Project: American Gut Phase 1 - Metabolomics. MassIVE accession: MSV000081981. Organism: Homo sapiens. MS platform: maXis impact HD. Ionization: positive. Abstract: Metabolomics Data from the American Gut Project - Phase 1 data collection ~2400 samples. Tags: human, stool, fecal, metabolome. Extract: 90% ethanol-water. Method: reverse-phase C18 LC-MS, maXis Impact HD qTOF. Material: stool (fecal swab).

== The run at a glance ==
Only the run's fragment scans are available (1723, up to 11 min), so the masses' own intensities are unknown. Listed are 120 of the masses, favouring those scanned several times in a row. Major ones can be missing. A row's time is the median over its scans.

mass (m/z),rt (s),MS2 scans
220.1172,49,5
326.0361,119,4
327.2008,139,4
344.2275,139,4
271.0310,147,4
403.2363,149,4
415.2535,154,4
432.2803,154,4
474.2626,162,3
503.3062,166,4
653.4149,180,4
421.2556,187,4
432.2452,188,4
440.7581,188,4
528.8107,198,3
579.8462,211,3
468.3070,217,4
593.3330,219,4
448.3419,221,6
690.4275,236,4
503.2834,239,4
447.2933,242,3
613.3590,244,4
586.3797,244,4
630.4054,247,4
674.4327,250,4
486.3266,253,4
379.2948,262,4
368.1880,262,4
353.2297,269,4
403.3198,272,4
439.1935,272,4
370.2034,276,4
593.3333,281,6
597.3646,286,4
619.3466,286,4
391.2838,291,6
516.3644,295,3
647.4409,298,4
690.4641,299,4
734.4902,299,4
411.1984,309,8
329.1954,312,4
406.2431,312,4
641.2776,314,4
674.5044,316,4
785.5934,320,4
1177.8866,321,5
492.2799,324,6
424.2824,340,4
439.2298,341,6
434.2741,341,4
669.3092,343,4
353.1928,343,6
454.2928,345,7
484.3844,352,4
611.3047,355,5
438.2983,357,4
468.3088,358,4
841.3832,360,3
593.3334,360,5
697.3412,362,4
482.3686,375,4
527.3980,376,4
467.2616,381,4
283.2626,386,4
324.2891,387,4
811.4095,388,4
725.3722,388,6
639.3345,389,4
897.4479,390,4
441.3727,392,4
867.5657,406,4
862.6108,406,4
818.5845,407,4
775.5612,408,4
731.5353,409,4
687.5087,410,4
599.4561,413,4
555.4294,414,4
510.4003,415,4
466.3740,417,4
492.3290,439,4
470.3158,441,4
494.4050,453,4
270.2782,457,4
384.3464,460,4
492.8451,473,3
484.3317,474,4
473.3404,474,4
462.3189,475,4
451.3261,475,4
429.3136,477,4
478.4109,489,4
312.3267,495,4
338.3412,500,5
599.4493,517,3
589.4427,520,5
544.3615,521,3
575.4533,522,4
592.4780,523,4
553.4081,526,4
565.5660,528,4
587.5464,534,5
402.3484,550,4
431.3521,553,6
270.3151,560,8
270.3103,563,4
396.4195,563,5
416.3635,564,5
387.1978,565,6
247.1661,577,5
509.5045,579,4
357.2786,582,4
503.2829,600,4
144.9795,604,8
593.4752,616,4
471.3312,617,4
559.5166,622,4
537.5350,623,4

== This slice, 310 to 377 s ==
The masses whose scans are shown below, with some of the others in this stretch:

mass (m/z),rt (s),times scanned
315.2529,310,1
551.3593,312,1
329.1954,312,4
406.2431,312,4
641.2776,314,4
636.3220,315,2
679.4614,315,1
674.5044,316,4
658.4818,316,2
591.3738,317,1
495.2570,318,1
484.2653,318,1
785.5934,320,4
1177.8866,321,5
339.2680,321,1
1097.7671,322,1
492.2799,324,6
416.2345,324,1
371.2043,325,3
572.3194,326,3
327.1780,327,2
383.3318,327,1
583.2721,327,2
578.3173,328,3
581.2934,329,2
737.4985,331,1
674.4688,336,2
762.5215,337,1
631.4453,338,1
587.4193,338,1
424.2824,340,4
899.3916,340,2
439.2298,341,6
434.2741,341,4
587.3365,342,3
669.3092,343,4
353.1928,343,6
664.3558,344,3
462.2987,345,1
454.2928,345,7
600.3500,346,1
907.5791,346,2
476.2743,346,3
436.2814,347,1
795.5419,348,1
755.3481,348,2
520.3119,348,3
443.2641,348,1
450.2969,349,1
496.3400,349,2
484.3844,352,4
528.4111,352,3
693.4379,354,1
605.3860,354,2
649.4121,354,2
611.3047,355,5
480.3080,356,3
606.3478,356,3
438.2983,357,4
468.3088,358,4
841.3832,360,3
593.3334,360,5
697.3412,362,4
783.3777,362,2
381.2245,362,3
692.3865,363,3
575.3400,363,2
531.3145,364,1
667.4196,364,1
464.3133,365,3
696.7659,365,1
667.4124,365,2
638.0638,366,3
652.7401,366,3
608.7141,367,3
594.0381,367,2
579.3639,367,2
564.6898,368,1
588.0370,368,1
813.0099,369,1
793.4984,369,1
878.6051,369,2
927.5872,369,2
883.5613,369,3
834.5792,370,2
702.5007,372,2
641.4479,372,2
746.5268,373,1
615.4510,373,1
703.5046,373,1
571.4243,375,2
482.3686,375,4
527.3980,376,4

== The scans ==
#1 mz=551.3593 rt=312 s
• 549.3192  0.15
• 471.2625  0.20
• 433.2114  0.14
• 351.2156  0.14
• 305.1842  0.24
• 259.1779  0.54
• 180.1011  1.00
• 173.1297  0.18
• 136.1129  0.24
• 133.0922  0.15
Best ion formula, uncertain: C32H47N4O4+.
Peaks: 180.1011: C10H14NO2+; 305.1842: C17H25N2O3+; 351.2156: C21H27N4O+

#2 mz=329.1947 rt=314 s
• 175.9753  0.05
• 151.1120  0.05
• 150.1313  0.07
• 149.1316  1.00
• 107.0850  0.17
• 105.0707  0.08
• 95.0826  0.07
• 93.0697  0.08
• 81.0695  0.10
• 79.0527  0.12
Likely formula C17H28O6 ([M+H]+, ion C17H29O6+). Class: Carboxylic acids and derivatives.
Peaks: 81.0695: C6H9+; 93.0697: C7H9+; 105.0707: C8H9+; 107.0850: C8H11+; 149.1316: C11H17+; 151.1120: C10H15O+

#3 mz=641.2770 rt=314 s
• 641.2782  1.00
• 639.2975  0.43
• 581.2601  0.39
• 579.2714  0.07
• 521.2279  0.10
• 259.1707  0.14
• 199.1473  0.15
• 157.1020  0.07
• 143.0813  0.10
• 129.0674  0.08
Best ion formula, uncertain: C29H46NaO14+. A better scan would help confirm this.

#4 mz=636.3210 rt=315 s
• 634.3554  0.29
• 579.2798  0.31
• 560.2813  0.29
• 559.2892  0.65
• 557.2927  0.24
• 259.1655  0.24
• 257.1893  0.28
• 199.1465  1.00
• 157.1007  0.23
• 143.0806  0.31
Best ion formula, uncertain: C29H50NO14+. Another ion of the same compound would help confirm this.

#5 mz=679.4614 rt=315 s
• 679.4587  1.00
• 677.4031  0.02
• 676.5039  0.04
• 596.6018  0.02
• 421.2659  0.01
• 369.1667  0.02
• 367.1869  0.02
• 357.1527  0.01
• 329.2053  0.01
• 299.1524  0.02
Best ion formula, uncertain: C33H68NaO12+. Another ion of the same compound would help confirm this.

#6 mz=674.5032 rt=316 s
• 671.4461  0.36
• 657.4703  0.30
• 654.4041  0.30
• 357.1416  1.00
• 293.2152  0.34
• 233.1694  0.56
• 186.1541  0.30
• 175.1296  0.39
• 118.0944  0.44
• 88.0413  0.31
Best ion formula, uncertain: C33H72NO12+. A better scan would help confirm this.

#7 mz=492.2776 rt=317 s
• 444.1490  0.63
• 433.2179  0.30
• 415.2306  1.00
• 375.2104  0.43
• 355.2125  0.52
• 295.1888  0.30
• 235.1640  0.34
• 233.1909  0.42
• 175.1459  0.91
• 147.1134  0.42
Best ion formula, uncertain: C23H42NO10+. A better scan would help confirm this.

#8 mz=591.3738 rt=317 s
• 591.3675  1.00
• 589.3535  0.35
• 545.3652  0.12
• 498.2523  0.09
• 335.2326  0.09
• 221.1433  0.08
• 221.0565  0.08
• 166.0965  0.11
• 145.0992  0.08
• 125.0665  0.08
Neutral losses: CH2O2 to 545.3652. Low-mass fragments fit 166.0965 C8H12N3O+. No confident formula. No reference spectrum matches.

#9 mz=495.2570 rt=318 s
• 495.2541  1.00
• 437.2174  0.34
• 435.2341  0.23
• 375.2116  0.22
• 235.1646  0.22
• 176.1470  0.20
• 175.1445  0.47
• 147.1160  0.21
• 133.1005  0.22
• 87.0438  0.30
Best ion formula, uncertain: C24H40NaO9+. A better scan would help confirm this.

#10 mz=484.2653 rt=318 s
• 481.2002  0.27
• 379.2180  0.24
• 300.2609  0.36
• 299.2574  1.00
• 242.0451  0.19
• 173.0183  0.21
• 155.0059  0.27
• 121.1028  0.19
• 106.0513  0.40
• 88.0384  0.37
Likely the lipid LPS 15:0 (C21H42NO9P, [M+H]+).

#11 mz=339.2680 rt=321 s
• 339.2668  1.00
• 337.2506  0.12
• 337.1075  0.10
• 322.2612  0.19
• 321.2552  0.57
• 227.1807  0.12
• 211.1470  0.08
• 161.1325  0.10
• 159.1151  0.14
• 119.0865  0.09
Best ion formula, uncertain: C24H35O+. A better scan would help confirm this.
Ranked candidates: CC12CCC(O)CC1=CC(O)C1C2CCC2(C)C(C3=CCCC3)CCC12 as [M+H-H2O]+: 6%; C=CC(=CC)C1=CCC2C3CC=C4CC(O)CCC4(C)C3CCC12C as [M+H]+: 6%; none of these: 88%
Peaks: 161.1325: C12H17+; 211.1470: C16H19+; 321.2552: C24H33+ (loss of H2O); 339.2668: precursor

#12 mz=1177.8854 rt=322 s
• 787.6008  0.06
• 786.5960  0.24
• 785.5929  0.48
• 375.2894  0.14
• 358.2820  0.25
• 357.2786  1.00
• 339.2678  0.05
Best ion formula, uncertain: C71H122N2O9P+. A better scan would help confirm this.
Peaks: 339.2678: C24H35O+; 357.2786: C24H37O2+

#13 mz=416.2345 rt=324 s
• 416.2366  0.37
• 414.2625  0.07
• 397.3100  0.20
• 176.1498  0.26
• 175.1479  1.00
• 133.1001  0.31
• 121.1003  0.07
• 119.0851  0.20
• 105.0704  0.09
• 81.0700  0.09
Likely formula C23H33N3O2S ([M+H]+, ion C23H34N3O2S+).
Ranked candidates for C23H33N3O2S [M+H]+: Cc1cc(C(C)(C)C)cc(C)c1CN1CCN(c2ccc(S(N)(=O)=O)cc2)CC1: 53%; none of these: 47%
Peaks: 81.0700: C6H9+; 105.0704: C8H9+; 119.0851: C9H11+; 121.1003: C9H13+; 133.1001: C10H13+; 175.1479: C13H19+; 416.2366: precursor

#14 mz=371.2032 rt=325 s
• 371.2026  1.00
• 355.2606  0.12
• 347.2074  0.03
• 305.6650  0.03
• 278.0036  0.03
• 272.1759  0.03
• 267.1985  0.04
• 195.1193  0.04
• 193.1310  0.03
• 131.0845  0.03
Low-mass fragments fit 131.0845 C10H11+. No confident formula. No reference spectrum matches.

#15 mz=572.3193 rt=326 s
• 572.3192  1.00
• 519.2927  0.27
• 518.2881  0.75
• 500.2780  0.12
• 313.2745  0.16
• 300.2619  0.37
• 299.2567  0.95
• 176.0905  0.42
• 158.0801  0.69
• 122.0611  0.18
Neutral losses: 3 H2O to 518.2881. No confident formula. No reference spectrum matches.

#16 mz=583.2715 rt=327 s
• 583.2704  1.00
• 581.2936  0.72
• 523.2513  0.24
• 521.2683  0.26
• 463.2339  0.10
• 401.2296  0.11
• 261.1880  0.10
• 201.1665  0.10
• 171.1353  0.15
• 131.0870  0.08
Best ion formula, uncertain: C27H44NaO12+. A better scan would help confirm this.

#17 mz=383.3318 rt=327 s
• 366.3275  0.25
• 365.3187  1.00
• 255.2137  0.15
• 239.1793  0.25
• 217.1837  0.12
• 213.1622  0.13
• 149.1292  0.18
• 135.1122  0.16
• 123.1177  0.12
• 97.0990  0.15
Best ion formula, uncertain: C27H43O+. Class: Steroids and steroid derivatives.
Ranked candidates: 7-dehydrodesmosterol, CC(C)=CCCC(C)C1CCC2C3=CC=C4CC(O)CCC4(C)C3CCC21C as [M+H]+: 32%; CC(CCCC(C)C)=C1CCC2C3=CC=C4CC(O)CCC4(C)C3CCC12C as [M+H]+: 8%; CC(C)=CCCC(C)C1CCC2C3CC=C4C5C(O)CCC4(C)C3C5CC12C as [M+H]+: 7%; cholesta-5,7-dien-3beta,24S-diol, CC(C)C(O)CCC(C)C1CCC2C3=CC=C4CC(O)CCC4(C)C3CCC21C as [M+H-H2O]+: 5%; cholesta-5,7-dien-3beta,25-diol, CC(CCCC(C)(C)O)C1CCC2C3=CC=C4CC(O)CCC4(C)C3CCC21C as [M+H-H2O]+: 4%; none of these: 44%
Peaks: 213.1622: C16H21+; 239.1793: C18H23+; 365.3187: C27H41+ (loss of H2O); 366.3275: C27H42+•

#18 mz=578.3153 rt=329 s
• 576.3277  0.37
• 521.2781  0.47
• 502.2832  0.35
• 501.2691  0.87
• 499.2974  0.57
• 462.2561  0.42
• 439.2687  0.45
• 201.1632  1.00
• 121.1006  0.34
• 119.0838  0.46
Best ion formula, uncertain: C27H48NO12+. A better scan would help confirm this.
Peaks: 121.1006: C9H13+; 201.1632: C15H21+; 439.2687: C24H39O7+; 462.2561: C18H40NO12+; 501.2691: C25H41O10+ (loss of C2H7NO2); 502.2832: C21H44NO12+ (loss of C6H4)

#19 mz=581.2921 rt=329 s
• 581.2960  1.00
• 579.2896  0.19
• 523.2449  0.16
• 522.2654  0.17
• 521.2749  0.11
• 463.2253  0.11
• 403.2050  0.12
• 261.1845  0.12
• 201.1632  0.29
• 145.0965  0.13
Best ion formula, uncertain: C30H45O11+. A better scan would help confirm this.

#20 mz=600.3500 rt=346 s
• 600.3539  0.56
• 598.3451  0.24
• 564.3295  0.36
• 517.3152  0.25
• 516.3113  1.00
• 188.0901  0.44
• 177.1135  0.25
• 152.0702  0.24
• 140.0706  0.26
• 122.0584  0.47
Neutral losses: 2 H2O to 564.3295. Low-mass fragments fit 140.0706 C7H10NO2+. No confident formula. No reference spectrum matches.

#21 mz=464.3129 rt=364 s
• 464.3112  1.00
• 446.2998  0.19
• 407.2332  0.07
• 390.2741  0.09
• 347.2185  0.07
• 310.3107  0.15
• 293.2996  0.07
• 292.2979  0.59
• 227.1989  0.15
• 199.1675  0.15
A weak lead: LPE O-18:2, C23H46NO6P, [M+H]+.
Peaks: 227.1989: C14H27O2+; 292.2979: C20H38N+; 310.3107: C20H40NO+; 390.2741: C20H41NO4P+ (loss of C3H6O2); 446.2998: C23H45NO5P+ (loss of H2O); 464.3112: precursor

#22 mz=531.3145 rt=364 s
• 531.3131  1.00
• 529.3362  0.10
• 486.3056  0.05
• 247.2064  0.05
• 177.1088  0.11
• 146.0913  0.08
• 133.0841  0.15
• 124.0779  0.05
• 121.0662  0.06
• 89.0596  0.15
Best ion formula, uncertain: C27H47O10+. A better scan would help confirm this.

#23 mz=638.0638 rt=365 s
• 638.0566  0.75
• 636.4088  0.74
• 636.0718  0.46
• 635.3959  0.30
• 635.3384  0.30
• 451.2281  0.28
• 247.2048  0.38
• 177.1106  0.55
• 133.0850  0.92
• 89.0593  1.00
Low-mass fragments fit 89.0593 C4H9O2+. No confident formula. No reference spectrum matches.

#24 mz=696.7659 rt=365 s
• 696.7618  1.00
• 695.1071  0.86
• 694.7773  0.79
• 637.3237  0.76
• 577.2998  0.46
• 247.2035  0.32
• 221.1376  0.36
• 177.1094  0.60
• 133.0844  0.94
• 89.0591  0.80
Low-mass fragments fit 89.0591 C4H9O2+. No confident formula. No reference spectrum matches.

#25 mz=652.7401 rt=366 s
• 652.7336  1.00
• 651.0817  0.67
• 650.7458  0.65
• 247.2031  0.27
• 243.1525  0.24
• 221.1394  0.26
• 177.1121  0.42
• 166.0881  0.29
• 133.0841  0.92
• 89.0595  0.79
Low-mass fragments fit 89.0595 C4H9O2+. No confident formula. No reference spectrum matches.

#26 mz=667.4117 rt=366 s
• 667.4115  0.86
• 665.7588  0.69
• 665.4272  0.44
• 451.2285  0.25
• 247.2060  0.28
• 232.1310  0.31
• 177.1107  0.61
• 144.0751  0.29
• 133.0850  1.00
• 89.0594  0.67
Low-mass fragments fit 89.0594 C4H9O2+. No confident formula. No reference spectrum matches.

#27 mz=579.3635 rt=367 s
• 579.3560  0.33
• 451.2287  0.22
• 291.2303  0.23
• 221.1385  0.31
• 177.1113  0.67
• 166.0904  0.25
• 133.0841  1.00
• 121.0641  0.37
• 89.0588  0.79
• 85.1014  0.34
Low-mass fragments fit 89.0588 C4H9O2+, 85.1014 C6H13+. No confident formula. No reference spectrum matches.

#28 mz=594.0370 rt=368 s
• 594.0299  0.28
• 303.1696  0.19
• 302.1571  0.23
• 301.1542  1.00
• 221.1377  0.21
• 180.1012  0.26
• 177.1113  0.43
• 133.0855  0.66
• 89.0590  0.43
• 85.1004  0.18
Low-mass fragments fit 89.0590 C4H9O2+, 85.1004 C6H13+. No confident formula. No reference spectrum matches.

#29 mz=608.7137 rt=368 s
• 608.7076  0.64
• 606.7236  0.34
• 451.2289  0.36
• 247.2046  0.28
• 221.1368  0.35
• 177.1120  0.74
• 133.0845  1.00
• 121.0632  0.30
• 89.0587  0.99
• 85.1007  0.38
Low-mass fragments fit 89.0587 C4H9O2+, 85.1007 C6H13+. No confident formula. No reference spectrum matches.

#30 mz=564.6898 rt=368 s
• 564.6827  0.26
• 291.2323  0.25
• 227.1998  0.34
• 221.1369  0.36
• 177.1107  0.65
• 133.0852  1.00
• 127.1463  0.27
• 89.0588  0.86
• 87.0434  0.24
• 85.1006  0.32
Low-mass fragments fit 89.0588 C4H9O2+, 87.0434 C4H7O2+, 85.1006 C6H13+. No confident formula. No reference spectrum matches.

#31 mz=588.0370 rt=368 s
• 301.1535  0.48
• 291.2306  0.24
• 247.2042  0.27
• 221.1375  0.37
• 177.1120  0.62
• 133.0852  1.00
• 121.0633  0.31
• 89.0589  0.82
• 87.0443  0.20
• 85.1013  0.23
Low-mass fragments fit 89.0589 C4H9O2+, 87.0443 C4H7O2+, 85.1013 C6H13+. No confident formula. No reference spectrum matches.

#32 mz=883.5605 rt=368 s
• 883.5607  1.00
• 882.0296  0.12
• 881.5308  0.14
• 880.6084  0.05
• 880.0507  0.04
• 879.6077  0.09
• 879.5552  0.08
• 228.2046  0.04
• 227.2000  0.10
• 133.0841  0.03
Best ion formula, uncertain: C42H84NaO17+.

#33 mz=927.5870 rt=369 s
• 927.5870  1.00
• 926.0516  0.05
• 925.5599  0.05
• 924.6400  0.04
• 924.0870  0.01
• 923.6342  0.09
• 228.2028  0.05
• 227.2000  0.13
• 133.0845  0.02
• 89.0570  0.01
Best ion formula, uncertain: C44H88NaO18+. A better scan would help confirm this.

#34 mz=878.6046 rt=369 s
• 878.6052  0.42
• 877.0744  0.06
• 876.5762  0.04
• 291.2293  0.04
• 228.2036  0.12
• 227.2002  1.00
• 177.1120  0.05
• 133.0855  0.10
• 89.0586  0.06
[M+NH4]+ of C42H84O17; probably CCCCCCCCCCCC(=O)OCCOCCOCCOCCOCCOCCOCCOCCOCCOCCOCCOCCOCCOCCOCCO or a near isomer. Class: Fatty Acyls.
Peaks: 89.0586: C4H9O2+; 133.0855: C6H13O3+; 177.1120: C8H17O4+; 227.2002: C14H27O2+; 878.6052: precursor

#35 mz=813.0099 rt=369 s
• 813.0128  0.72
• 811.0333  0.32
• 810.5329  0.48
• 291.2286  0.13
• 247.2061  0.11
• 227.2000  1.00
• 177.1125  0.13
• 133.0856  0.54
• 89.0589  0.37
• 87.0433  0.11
Low-mass fragments fit 89.0589 C4H9O2+, 87.0433 C4H7O2+. No confident formula. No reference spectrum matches.

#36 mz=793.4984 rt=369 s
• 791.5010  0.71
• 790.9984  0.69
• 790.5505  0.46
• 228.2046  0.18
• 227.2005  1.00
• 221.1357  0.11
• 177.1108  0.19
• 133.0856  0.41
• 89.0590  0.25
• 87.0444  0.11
Low-mass fragments fit 89.0590 C4H9O2+, 87.0444 C4H7O2+. No confident formula. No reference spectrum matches.

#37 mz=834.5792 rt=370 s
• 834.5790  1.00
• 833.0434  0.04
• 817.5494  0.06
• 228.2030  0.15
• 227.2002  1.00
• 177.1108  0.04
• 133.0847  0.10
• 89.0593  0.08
[M+NH4]+ of C40H80O16; probably CCCCCCCCCCCC(=O)OCCOCCOCCOCCOCCOCCOCCOCCOCCOCCOCCOCCOCCOCCO or a near isomer. Class: Fatty Acyls.
Peaks: 89.0593: C4H9O2+; 133.0847: C6H13O3+; 177.1108: C8H17O4+; 227.2002: C14H27O2+; 817.5494: C40H81O16+ (loss of NH3); 834.5790: precursor

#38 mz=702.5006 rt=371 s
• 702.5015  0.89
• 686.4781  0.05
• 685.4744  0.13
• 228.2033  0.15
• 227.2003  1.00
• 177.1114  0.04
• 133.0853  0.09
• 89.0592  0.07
[M+NH4]+ of C34H68O13; probably CCCCCCCCCCCC(=O)OCCOCCOCCOCCOCCOCCOCCOCCOCCOCCOCCO or a near isomer. Class: Fatty Acyls.
Peaks: 89.0592: C4H9O2+; 133.0853: C6H13O3+; 177.1114: C8H17O4+; 227.2003: C14H27O2+; 685.4744: C34H69O13+ (loss of NH3); 702.5015: precursor

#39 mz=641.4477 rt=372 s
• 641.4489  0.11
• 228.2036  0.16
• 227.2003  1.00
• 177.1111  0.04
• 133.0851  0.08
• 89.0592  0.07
[M+H]+ of C32H64O12; probably CCCCCCCCCCCC(=O)OCCOCCOCCOCCOCCOCCOCCOCCOCCOCCO or a near isomer. Class: Fatty Acyls.
Peaks: 89.0592: C4H9O2+; 133.0851: C6H13O3+; 227.2003: C14H27O2+; 641.4489: precursor

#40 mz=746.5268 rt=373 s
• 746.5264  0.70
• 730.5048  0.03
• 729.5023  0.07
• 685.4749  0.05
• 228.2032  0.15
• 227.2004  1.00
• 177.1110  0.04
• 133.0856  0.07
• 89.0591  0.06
[M+NH4]+ of C36H72O14; probably CCCCCCCCCCCC(=O)OCCOCCOCCOCCOCCOCCOCCOCCOCCOCCOCCOCCO or a near isomer.
Peaks: 89.0591: C4H9O2+; 133.0856: C6H13O3+; 227.2004: C14H27O2+; 685.4749: C34H69O13+ (loss of C2H7NO); 729.5023: C36H73O14+ (loss of NH3); 746.5264: precursor

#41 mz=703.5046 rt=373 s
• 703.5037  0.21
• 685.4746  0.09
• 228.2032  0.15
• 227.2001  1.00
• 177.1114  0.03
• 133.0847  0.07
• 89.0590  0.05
Best ion formula, uncertain: C34H72NO13+. The selected precursor is its M+1 isotope peak.

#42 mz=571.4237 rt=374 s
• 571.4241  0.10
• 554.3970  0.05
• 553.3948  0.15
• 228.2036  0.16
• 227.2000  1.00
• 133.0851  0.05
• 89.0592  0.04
Tentative formulas, best first: C33H55N4O4+ 0.15. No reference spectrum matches.

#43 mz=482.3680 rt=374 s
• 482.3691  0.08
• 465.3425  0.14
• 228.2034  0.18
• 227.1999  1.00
[M+NH4]+ of C24H48O8; probably CCCCCCCCCCCC(=O)OCCOCCOCCOCCOCCOCCO or a near isomer. Class: Fatty Acyls.
Peaks: 227.1999: C14H27O2+; 465.3425: C24H49O8+ (loss of NH3); 482.3691: precursor

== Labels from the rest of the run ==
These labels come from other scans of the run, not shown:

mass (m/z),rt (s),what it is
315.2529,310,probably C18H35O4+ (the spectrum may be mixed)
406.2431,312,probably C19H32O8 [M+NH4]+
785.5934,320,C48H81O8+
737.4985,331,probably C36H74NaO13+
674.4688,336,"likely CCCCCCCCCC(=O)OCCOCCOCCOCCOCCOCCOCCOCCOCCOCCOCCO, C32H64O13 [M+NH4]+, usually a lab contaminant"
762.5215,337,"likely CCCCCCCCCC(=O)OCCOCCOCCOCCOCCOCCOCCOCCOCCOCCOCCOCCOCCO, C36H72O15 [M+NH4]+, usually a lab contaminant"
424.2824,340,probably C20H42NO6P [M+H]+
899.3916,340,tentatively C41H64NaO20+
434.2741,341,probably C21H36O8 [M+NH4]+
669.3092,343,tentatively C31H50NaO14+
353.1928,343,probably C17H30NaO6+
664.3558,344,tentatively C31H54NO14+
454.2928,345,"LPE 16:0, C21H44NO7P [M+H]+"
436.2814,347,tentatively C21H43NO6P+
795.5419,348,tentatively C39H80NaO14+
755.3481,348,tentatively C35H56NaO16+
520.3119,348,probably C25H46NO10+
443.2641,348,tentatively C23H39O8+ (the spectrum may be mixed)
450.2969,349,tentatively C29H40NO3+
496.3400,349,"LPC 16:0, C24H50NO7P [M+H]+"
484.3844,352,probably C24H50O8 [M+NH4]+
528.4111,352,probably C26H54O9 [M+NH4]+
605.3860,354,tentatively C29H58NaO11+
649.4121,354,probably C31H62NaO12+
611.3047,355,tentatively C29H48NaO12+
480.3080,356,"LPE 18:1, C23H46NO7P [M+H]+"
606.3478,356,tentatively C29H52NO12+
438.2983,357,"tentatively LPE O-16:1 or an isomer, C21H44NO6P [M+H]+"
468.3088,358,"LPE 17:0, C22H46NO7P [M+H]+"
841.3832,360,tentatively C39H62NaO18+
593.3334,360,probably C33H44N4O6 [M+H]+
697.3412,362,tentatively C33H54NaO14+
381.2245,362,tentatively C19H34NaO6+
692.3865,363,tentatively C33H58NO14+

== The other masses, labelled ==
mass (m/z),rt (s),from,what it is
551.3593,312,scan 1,tentatively C32H47N4O4+
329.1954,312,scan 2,probably C17H28O6 [M+H]+
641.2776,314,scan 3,tentatively C29H46NaO14+
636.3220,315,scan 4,tentatively C29H50NO14+
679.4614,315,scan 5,tentatively C33H68NaO12+
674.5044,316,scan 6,tentatively C33H72NO12+
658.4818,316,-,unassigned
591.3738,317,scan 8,unassigned
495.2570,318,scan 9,tentatively C24H40NaO9+
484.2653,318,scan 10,"likely LPS 15:0, C21H42NO9P [M+H]+"
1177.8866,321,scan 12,tentatively C71H122N2O9P+
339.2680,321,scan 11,tentatively C24H35O+
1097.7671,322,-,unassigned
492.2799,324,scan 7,tentatively C23H42NO10+
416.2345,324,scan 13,probably C23H33N3O2S [M+H]+
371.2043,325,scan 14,unassigned
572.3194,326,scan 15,unassigned
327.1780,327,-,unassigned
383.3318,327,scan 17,tentatively C27H43O+
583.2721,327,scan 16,tentatively C27H44NaO12+
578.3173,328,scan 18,tentatively C27H48NO12+
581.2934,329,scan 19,tentatively C30H45O11+
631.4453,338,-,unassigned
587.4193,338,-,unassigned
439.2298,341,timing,probably [M+Na]+ of the molecule that gives 434.2741 (C21H36O8)
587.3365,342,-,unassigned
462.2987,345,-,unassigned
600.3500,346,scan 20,unassigned
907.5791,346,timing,probably [2M+H]+ of the molecule that gives 454.2928 (LPE 16:0)
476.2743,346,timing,probably [M+Na]+ of the molecule that gives 454.2928 (LPE 16:0)
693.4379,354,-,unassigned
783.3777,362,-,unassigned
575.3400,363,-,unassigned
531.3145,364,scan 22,tentatively C27H47O10+
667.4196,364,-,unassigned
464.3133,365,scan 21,"tentatively LPE O-18:2, C23H46NO6P [M+H]+"
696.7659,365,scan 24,unassigned
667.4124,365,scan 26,unassigned
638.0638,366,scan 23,unassigned
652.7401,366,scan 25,unassigned
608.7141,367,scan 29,unassigned
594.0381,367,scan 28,unassigned
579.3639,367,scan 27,unassigned
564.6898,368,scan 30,unassigned
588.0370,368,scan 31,unassigned
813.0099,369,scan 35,unassigned
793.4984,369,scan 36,unassigned
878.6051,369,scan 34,"likely CCCCCCCCCCCC(=O)OCCOCCOCCOCCOCCOCCOCCOCCOCCOCCOCCOCCOCCOCCOCCO or an isomer, C42H84O17 [M+NH4]+, usually a lab contaminant"
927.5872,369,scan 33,tentatively C44H88NaO18+
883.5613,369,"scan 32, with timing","probably [M+Na]+ of the molecule that gives 878.6051 (C42H84O17), usually a lab contaminant"
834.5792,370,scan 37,"likely CCCCCCCCCCCC(=O)OCCOCCOCCOCCOCCOCCOCCOCCOCCOCCOCCOCCOCCOCCO or an isomer, C40H80O16 [M+NH4]+, usually a lab contaminant"
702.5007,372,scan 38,"likely CCCCCCCCCCCC(=O)OCCOCCOCCOCCOCCOCCOCCOCCOCCOCCOCCO or an isomer, C34H68O13 [M+NH4]+, usually a lab contaminant"
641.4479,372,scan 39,"likely CCCCCCCCCCCC(=O)OCCOCCOCCOCCOCCOCCOCCOCCOCCOCCO or an isomer, C32H64O12 [M+H]+, usually a lab contaminant"
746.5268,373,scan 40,"likely CCCCCCCCCCCC(=O)OCCOCCOCCOCCOCCOCCOCCOCCOCCOCCOCCOCCO or an isomer, C36H72O14 [M+NH4]+, usually a lab contaminant"
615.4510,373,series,"probably a PEG-type polymer or detergent, in a series with steps of C2H4O"
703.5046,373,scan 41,"perhaps an isotope peak of C34H72NO13+, in a PEG-type series, so probably a contaminant"
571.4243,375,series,"probably a PEG-type polymer or detergent, in a series with steps of C2H4O"
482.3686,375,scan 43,"likely CCCCCCCCCCCC(=O)OCCOCCOCCOCCOCCOCCO or an isomer, C24H48O8 [M+NH4]+, usually a lab contaminant"
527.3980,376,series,"probably a PEG-type polymer or detergent, in a series with steps of C2H4O"

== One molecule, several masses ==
- At 341 s, 2 masses probably come from one molecule, C21H36O8: 434.2741 [M+NH4]+ and 439.2298 [M+Na]+.
- At 345 s, 3 masses probably come from one molecule, LPE 16:0 (C21H44NO7P): 454.2928 [M+H]+, 476.2743 [M+Na]+ and 907.5791 [2M+H]+.
- At 369 s, 2 masses probably come from one molecule, likely CCCCCCCCCCCC(=O)OCCOCCOCCOCCOCCOCCOCCOCCOCCOCCOCCOCCOCCOCCOCCO or an isomer (C42H84O17), usually a lab contaminant: 878.6051 [M+NH4]+ and 883.5613 [M+Na]+.